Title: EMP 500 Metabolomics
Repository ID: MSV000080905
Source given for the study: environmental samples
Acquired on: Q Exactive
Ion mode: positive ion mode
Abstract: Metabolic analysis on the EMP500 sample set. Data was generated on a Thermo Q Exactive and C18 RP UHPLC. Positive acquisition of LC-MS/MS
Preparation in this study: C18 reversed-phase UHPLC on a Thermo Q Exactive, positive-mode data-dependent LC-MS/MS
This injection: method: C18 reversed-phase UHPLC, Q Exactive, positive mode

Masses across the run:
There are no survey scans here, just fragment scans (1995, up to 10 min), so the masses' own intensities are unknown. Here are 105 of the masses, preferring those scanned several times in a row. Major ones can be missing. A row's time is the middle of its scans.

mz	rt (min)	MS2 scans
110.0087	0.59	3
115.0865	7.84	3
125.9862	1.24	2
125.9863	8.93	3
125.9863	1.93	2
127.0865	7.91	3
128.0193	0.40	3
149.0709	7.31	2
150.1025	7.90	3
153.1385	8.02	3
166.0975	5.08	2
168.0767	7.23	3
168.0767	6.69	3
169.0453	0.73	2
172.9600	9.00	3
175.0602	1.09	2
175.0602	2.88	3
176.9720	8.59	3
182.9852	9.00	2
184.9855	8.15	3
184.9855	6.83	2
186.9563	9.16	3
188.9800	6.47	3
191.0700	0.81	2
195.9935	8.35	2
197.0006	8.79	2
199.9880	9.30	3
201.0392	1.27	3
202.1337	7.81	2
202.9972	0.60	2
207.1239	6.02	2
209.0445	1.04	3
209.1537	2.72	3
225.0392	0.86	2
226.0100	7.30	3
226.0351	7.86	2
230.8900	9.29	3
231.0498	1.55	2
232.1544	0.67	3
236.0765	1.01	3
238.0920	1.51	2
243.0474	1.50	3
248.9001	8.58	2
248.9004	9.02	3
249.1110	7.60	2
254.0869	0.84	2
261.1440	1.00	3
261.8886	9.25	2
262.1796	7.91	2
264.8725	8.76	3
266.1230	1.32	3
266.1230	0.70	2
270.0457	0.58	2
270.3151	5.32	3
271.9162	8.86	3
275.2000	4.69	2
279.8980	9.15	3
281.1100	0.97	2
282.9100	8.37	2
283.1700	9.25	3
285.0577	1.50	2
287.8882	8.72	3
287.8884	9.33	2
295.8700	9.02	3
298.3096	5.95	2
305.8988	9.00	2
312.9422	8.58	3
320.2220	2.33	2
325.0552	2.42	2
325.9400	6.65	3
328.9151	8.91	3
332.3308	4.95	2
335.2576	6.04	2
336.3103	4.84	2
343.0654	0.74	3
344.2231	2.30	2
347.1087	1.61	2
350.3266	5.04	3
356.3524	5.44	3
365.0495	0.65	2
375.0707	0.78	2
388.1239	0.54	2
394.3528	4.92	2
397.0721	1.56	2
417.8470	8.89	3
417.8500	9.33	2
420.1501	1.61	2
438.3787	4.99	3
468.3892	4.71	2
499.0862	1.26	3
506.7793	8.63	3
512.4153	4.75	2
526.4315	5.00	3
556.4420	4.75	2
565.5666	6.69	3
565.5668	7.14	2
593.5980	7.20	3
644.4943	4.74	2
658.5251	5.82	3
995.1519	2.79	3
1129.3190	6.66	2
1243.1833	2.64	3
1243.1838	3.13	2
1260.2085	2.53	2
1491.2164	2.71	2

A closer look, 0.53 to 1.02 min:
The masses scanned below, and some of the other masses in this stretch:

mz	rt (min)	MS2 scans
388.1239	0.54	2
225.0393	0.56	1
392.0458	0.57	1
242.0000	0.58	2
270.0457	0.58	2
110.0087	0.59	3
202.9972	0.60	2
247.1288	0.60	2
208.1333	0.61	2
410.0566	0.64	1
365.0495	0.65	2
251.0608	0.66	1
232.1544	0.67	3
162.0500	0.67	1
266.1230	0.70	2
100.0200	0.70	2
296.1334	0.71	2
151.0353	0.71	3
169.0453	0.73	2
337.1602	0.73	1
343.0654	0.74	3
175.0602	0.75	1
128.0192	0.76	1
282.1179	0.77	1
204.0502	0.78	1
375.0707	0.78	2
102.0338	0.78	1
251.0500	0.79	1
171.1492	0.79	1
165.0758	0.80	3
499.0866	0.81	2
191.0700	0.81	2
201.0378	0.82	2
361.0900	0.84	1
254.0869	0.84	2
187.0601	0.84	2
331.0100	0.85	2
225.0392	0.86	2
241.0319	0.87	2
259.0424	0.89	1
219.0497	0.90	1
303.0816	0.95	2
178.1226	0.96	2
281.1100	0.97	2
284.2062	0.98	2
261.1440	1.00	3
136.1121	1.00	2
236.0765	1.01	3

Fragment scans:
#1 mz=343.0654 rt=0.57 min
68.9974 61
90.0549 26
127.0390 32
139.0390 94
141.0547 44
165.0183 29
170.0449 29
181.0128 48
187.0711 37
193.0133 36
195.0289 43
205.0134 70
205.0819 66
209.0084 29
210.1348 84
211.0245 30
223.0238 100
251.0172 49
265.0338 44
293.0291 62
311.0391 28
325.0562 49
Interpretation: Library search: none. No confident formula. Losses from the precursor: H2O to 325.0562, CH4O to 311.0391, C5H8O4 to 211.0245, C6H10O5 to 181.0128. Low-mass fragments fit 90.0549 C3H8NO2+.

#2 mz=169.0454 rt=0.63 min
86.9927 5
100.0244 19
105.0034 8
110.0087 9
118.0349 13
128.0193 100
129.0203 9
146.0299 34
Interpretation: Probably not a sample metabolite as such: magnesium adduct ion, MgC5H9N2O3+. This scan alone may not settle the call.

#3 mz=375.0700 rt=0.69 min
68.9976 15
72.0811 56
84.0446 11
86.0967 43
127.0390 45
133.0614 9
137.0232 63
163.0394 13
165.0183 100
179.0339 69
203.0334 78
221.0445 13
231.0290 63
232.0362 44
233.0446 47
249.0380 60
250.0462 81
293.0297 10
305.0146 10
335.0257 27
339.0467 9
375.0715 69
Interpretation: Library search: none. Ranked ion formulas (unconfirmed): C12H16N4O8P+, score 0.40. Low-mass fragments fit 86.0967 C5H12N+, 84.0446 C4H6NO+, 72.0811 C4H10N+.

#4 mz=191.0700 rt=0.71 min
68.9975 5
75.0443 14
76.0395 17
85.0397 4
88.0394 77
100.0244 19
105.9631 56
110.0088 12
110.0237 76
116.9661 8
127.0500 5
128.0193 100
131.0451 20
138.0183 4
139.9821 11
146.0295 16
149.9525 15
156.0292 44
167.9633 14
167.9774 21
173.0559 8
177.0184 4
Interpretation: Ion formula probably C11H11O3+. The call may need more than this one scan. Some main peaks are unassigned, so the spectrum may be mixed.

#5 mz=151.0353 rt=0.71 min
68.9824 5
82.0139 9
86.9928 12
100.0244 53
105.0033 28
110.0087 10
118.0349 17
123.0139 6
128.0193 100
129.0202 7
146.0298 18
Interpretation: Probably not a sample metabolite as such: magnesium adduct ion, MgC5H7N2O2+.

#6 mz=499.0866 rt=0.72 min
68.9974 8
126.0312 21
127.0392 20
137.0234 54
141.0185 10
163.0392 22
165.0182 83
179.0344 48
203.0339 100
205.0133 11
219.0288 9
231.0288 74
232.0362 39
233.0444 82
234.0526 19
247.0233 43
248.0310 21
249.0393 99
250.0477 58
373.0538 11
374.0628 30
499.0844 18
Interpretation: Composition C24H19O12+; not identified further. Likely class: Tannins.
Assigned peaks: 68.9974 C3HO2+; 126.0312 C6H6O3+•; 127.0392 C6H7O3+; 137.0234 C7H5O3+; 141.0185 C6H5O4+; 163.0392 C9H7O3+; 165.0182 C8H5O4+; 179.0344 C9H7O4+; 203.0339 C11H7O4+; 219.0288 C11H7O5+; 231.0288 C12H7O5+; 232.0362 C12H8O5+•; 233.0444 C12H9O5+; 234.0526 C12H10O5+•; 247.0233 C12H7O6+; 248.0310 C12H8O6+•; 249.0393 C12H9O6+; 250.0477 C12H10O6+•; 373.0538 C18H13O9+; 374.0628 C18H14O9+•; 499.0844 C24H19O12+ (precursor)

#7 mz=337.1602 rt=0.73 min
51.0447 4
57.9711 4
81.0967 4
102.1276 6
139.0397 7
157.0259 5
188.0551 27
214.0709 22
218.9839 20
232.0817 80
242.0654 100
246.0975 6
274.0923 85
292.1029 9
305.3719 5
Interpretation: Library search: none. No confident formula. Low-mass fragments fit 139.0397 C7H7O3+, 102.1276 C6H16N+.

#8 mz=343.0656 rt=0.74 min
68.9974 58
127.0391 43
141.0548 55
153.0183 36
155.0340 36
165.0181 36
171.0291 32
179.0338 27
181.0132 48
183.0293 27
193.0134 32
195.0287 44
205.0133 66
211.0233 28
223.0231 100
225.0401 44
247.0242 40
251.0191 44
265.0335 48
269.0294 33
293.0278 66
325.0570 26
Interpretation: Composition C14H15O10+; not identified further.
Assigned peaks: 68.9974 C3HO2+; 127.0391 C6H7O3+; 141.0548 C7H9O3+; 153.0183 C7H5O4+; 155.0340 C7H7O4+; 165.0181 C8H5O4+; 171.0291 C7H7O5+; 179.0338 C9H7O4+; 181.0132 C8H5O5+; 183.0293 C8H7O5+; 193.0134 C9H5O5+; 195.0287 C9H7O5+; 211.0233 C9H7O6+; 223.0231 C10H7O6+; 225.0401 C10H9O6+; 247.0242 C12H7O6+; 251.0191 C11H7O7+ (C3H8O3 lost); 265.0335 C12H9O7+ (C2H6O3 lost); 269.0294 C11H9O8+ (C3H6O2 lost); 293.0278 C13H9O8+; 325.0570 C14H13O9+ (H2O lost)

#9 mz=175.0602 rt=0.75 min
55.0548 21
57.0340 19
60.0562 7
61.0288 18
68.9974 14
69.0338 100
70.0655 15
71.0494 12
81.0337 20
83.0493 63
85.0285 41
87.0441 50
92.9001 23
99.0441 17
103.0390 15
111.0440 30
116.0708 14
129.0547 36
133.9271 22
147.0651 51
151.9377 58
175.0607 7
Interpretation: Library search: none. No confident formula. Losses from the precursor: CO to 147.0651, CH2O2 to 129.0547, CH2O2 + H2O to 111.0440. Low-mass fragments fit 103.0390 C4H7O3+, 87.0441 C4H7O2+, 85.0285 C4H5O2+, 81.0337 C5H5O+, 71.0494 C4H7O+, 70.0655 C4H8N+, 69.0338 C4H5O+, 61.0288 C2H5O2+, 57.0340 C3H5O+, 55.0548 C4H7+.

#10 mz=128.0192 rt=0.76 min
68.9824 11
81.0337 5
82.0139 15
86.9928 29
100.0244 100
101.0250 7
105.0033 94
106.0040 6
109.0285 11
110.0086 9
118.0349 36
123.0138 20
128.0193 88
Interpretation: Probably not a sample metabolite as such: magnesium adduct ion, MgC3H6NO3+.

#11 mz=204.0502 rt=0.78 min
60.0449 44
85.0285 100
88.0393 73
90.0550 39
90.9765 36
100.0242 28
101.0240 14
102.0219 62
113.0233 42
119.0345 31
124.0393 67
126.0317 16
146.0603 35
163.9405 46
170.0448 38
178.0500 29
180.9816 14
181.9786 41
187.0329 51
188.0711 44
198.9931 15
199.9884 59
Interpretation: Ion formula probably C7H10NO6+.

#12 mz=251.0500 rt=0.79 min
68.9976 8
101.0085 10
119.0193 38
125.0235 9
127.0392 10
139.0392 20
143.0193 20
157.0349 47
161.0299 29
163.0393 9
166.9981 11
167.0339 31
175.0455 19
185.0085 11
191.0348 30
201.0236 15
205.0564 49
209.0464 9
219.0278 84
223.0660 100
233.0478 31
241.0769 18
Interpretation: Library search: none. No confident formula. Low-mass fragments fit 139.0392 C7H7O3+.

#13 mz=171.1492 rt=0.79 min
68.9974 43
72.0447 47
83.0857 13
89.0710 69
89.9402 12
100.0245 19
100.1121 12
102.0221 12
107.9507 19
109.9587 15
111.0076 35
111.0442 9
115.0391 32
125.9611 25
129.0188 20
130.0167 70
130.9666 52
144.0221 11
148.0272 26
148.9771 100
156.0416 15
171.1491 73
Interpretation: Ion formula probably C9H19N2O+. Some main peaks are unassigned, so the spectrum may be mixed.

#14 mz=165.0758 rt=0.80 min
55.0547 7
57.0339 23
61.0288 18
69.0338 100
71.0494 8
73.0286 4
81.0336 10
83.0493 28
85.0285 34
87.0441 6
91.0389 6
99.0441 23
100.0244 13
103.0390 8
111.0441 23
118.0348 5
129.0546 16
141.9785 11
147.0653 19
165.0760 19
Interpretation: Composition C6H13O5+; not identified further. Likely class: Organooxygen compounds.
Assigned peaks: 55.0547 C4H7+; 57.0339 C3H5O+; 61.0288 C2H5O2+; 69.0338 C4H5O+; 71.0494 C4H7O+ (C2H6O4 lost); 73.0286 C3H5O2+ (C3H8O3 lost); 81.0336 C5H5O+; 83.0493 C5H7O+; 85.0285 C4H5O2+; 87.0441 C4H7O2+ (C2H6O3 lost); 91.0389 C3H7O3+ (C3H6O2 lost); 99.0441 C5H7O2+; 103.0390 C4H7O3+ (C2H6O2 lost); 111.0441 C6H7O2+ (3 H2O lost); 129.0546 C6H9O3+ (2 H2O lost); 147.0653 C6H11O4+ (H2O lost); 165.0760 C6H13O5+ (precursor)

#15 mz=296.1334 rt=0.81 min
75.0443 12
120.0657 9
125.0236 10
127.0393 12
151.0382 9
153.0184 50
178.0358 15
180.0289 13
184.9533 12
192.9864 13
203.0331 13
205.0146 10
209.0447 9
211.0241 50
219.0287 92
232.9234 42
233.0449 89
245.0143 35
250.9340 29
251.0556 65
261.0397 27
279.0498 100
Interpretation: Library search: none. No confident formula. Low-mass fragments fit 127.0393 C6H7O3+, 125.0236 C6H5O3+, 120.0657 C4H10NO3+, 75.0443 C3H7O2+.

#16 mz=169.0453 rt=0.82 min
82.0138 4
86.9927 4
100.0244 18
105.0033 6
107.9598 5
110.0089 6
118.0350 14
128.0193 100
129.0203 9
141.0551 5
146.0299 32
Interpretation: Probably not a sample metabolite as such: magnesium adduct ion, MgC5H9N2O3+.

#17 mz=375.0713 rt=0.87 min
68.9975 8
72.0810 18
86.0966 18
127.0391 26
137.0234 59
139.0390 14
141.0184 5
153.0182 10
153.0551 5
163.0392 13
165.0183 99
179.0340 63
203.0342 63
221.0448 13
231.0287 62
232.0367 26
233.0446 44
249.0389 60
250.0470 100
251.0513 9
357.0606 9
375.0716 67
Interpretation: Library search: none. Ranked ion formulas (unconfirmed): C10H21N2O9P2+, score 0.09. Low-mass fragments fit 153.0551 C8H9O3+, 86.0966 C5H12N+, 72.0810 C4H10N+.

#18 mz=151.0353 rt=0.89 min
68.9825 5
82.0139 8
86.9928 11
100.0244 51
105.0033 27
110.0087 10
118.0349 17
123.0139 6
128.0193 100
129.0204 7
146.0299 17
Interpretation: Probably not a sample metabolite as such: magnesium adduct ion, MgC5H7N2O2+.

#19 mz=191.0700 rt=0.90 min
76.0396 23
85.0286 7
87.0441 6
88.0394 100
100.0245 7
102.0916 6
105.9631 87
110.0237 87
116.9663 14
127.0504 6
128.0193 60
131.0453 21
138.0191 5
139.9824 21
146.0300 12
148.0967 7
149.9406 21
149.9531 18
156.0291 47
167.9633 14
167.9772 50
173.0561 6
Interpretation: Ion formula probably C11H11O3+. May be an in-source fragment. Some main peaks are unassigned, so the spectrum may be mixed.

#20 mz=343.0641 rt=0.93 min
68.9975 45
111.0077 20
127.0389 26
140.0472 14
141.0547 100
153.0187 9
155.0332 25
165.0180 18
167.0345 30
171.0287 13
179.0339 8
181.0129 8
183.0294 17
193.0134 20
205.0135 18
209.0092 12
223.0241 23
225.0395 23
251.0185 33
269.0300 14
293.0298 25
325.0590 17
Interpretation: C14H15O10+; most likely C14H14O10 as [M+H]+. No structure assigned.
Assigned peaks: 68.9975 C3HO2+; 111.0077 C5H3O3+; 127.0389 C6H7O3+; 140.0472 C7H8O3+•; 141.0547 C7H9O3+; 153.0187 C7H5O4+; 155.0332 C7H7O4+; 165.0180 C8H5O4+; 167.0345 C8H7O4+; 171.0287 C7H7O5+; 179.0339 C9H7O4+; 181.0129 C8H5O5+; 183.0294 C8H7O5+; 193.0134 C9H5O5+; 209.0092 C9H5O6+; 223.0241 C10H7O6+; 225.0395 C10H9O6+; 251.0185 C11H7O7+ (C3H8O3 lost); 269.0300 C11H9O8+ (C3H6O2 lost); 293.0298 C13H9O8+

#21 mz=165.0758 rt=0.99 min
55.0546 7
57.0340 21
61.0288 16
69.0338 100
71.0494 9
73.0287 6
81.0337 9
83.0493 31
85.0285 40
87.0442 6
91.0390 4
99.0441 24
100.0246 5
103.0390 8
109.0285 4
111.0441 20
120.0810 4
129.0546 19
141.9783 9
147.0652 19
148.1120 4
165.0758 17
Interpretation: Composition C6H13O5+; not identified further. Likely class: Organooxygen compounds.
Assigned peaks: 55.0546 C4H7+; 57.0340 C3H5O+; 61.0288 C2H5O2+; 69.0338 C4H5O+; 71.0494 C4H7O+ (C2H6O4 lost); 73.0287 C3H5O2+ (C3H8O3 lost); 81.0337 C5H5O+; 83.0493 C5H7O+; 85.0285 C4H5O2+; 87.0442 C4H7O2+ (C2H6O3 lost); 91.0390 C3H7O3+ (C3H6O2 lost); 99.0441 C5H7O2+; 103.0390 C4H7O3+ (C2H6O2 lost); 111.0441 C6H7O2+ (3 H2O lost); 129.0546 C6H9O3+ (2 H2O lost); 147.0652 C6H11O4+ (H2O lost); 165.0758 C6H13O5+ (precursor)

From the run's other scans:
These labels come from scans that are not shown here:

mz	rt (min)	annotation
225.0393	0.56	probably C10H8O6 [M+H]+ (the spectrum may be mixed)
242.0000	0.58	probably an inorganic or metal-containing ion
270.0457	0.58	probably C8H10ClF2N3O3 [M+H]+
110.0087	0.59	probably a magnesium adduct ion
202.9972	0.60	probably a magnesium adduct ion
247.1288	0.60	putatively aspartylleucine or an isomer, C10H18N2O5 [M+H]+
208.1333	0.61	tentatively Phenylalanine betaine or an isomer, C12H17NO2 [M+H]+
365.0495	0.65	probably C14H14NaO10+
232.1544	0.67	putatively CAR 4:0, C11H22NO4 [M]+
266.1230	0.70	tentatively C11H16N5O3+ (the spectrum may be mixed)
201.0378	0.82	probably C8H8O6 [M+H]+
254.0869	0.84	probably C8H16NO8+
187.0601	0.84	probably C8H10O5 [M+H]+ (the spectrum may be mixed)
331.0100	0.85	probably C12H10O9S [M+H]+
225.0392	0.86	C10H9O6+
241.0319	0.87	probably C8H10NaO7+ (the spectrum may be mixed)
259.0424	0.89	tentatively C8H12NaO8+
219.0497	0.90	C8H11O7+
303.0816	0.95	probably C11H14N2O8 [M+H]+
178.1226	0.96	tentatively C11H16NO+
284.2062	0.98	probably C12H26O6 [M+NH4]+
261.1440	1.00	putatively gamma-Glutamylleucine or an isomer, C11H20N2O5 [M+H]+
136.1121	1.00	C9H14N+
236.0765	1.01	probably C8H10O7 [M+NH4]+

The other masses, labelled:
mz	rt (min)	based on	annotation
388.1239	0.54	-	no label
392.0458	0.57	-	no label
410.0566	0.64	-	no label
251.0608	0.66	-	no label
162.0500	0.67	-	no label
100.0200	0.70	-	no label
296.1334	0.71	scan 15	no label
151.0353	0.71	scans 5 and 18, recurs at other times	probably a magnesium adduct ion (perhaps background, or a peak's tail)
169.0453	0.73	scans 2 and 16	probably a magnesium adduct ion
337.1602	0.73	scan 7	no label
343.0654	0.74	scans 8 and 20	probably C14H14O10 [M+H]+
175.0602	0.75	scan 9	no label
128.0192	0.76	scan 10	probably a magnesium adduct ion
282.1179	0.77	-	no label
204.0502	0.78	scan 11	tentatively C7H10NO6+
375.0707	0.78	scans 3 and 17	no label
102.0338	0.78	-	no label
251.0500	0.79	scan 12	no label
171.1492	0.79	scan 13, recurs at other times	tentatively C9H19N2O+ (the spectrum may be mixed) (perhaps background, or a peak's tail)
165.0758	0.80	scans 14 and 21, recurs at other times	C6H13O5+ (perhaps background, or a peak's tail)
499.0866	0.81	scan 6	C24H19O12+
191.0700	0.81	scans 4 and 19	tentatively C11H11O3+ (the spectrum may be mixed)
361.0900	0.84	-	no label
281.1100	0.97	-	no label